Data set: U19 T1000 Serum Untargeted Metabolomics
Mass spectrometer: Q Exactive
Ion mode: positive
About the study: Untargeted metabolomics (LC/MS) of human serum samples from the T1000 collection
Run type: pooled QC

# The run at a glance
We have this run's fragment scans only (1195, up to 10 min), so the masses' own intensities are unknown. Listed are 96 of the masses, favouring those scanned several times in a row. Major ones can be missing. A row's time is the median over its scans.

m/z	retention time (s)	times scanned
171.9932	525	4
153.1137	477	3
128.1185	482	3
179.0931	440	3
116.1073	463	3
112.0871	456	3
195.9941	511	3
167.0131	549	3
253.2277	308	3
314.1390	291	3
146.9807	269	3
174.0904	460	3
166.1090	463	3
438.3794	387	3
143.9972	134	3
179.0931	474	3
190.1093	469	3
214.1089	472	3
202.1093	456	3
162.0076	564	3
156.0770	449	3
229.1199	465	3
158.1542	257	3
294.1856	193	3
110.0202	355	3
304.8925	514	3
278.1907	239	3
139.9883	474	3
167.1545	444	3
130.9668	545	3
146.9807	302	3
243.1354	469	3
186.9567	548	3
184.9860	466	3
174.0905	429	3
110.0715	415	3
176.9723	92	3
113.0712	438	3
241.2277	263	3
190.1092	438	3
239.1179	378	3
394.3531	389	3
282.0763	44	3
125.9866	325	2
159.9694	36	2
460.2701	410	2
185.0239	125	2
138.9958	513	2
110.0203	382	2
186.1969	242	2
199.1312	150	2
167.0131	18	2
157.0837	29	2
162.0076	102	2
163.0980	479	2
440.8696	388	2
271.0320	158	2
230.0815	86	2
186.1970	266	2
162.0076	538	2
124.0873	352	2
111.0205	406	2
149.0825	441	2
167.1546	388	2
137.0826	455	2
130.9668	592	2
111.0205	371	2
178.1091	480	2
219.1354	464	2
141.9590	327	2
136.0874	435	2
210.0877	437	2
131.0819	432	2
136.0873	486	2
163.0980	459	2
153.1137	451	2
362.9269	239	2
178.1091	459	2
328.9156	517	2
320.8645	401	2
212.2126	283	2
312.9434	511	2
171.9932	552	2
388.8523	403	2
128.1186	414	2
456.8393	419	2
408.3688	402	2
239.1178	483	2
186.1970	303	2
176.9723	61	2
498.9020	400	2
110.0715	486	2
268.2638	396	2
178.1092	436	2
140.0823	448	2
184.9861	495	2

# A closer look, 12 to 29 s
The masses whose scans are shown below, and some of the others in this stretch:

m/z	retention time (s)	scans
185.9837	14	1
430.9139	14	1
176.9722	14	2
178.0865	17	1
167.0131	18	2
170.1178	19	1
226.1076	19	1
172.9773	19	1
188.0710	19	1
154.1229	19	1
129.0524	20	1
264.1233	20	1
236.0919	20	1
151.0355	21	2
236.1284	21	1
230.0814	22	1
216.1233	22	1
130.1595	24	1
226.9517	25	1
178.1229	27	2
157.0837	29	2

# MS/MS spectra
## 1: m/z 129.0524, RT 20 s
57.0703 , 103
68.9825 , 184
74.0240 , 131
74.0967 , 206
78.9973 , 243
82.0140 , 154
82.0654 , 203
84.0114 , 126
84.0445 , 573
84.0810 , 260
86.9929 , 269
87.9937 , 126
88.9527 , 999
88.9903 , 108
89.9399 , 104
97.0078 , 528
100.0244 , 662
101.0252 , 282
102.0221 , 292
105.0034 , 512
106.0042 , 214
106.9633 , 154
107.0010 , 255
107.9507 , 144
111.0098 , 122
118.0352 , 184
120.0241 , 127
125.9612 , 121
Fragments with one fitting formula: 84.0445 C4H6NO+, 74.0240 C2H4NO2+, 57.0703 C4H9+. Possible markers: 84.0445 (glutamate or glutamine fragment).

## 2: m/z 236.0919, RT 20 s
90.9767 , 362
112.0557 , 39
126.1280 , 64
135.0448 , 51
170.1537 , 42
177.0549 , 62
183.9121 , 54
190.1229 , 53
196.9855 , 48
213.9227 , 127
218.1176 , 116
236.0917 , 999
Best ion formula, uncertain: C12H14NO4+. Another ion of the same compound would help confirm this.

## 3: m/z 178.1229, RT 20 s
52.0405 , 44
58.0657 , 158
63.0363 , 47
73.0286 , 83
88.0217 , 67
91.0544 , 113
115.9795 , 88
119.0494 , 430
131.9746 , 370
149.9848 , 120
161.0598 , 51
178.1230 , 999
Neutral losses: C3H9N to 119.0494. Assigned product ions: 119.0494 C8H7O+, 58.0657 C3H8N+. Ion formula C11H16NO+; adduct and structure open.

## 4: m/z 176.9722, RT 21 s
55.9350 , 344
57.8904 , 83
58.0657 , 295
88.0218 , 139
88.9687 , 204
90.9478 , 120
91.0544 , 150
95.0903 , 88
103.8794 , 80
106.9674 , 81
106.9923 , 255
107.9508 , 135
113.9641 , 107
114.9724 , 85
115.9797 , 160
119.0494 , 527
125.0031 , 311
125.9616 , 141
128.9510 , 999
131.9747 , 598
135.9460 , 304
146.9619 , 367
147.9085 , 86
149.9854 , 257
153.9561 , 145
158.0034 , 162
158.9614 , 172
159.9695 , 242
Likely inorganic or metal-containing ion. Estimated probability 0.80.

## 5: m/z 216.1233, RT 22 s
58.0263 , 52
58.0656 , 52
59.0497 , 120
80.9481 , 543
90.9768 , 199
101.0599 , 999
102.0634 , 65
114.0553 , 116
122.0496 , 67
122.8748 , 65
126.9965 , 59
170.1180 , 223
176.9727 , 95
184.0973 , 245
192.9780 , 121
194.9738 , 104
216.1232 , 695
Neutral losses: CH4O to 184.0973, CH2O2 to 170.1180. Fragment formulas: 184.0973 C9H14NO3+, 170.1180 C9H16NO2+, 114.0553 C5H8NO2+, 101.0599 C5H9O2+, 59.0497 C3H7O+, 58.0656 C3H8N+. Tentatively 1-(4-methoxy-4-oxobutyl)pyrrolidine-2-carboxylic acid, COC(=O)CCCN1CCCC1C(=O)O (C10H17NO4, [M+H]+). Estimated probability 0.64.
Candidates for C10H17NO4 [M+H]+, with the chance of each: 1-(4-methoxy-4-oxobutyl)pyrrolidine-2-carboxylic acid, COC(=O)CCCN1CCCC1C(=O)O: 0.64 | not listed: 0.36

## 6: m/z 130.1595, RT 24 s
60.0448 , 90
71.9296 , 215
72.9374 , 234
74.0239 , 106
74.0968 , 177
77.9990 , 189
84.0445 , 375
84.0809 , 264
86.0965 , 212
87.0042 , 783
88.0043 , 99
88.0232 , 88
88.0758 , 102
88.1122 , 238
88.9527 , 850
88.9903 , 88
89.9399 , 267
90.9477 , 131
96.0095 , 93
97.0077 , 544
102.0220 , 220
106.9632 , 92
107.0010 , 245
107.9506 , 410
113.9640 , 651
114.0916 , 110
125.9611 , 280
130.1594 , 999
Neutral losses: C3H6 to 88.1122, C4H8 to 74.0968. Best ion formula, uncertain: C8H20N+. A better scan would help confirm this. Some main peaks are unassigned, so the spectrum may be mixed.

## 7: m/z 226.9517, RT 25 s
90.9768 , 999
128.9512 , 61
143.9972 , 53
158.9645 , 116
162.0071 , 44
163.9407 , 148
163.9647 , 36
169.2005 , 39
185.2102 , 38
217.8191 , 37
Likely salt cluster ion. Estimated probability 0.80.

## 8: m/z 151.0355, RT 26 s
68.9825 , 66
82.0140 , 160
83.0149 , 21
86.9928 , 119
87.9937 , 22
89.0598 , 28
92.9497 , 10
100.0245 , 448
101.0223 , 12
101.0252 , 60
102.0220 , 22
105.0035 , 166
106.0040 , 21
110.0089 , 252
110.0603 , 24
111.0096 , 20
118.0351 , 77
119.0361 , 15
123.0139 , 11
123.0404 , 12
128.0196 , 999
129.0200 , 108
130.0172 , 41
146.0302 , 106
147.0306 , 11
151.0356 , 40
Reads as magnesium adduct ion (MgC5H7N2O2+). Estimated probability 0.79.

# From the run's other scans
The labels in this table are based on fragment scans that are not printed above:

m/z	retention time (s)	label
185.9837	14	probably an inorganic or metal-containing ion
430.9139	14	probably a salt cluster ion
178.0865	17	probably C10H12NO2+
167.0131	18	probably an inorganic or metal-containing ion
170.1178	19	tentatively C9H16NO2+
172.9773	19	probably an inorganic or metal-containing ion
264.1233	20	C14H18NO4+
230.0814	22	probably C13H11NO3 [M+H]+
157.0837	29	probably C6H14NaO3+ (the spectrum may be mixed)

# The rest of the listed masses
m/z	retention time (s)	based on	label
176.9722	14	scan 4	probably an inorganic or metal-containing ion
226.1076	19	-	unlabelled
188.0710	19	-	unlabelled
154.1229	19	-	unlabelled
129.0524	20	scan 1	unlabelled
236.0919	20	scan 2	tentatively C12H14NO4+
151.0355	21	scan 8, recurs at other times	probably a magnesium adduct ion (perhaps background, or a peak's tail)
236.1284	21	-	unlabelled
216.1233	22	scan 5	tentatively 1-(4-methoxy-4-oxobutyl)pyrrolidine-2-carboxylic acid, C10H17NO4 [M+H]+
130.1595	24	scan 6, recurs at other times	tentatively C8H20N+ (the spectrum may be mixed) (perhaps background, or a peak's tail)
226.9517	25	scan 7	probably a salt cluster ion
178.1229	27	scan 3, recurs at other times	probably C11H16NO+ (perhaps background, or a peak's tail)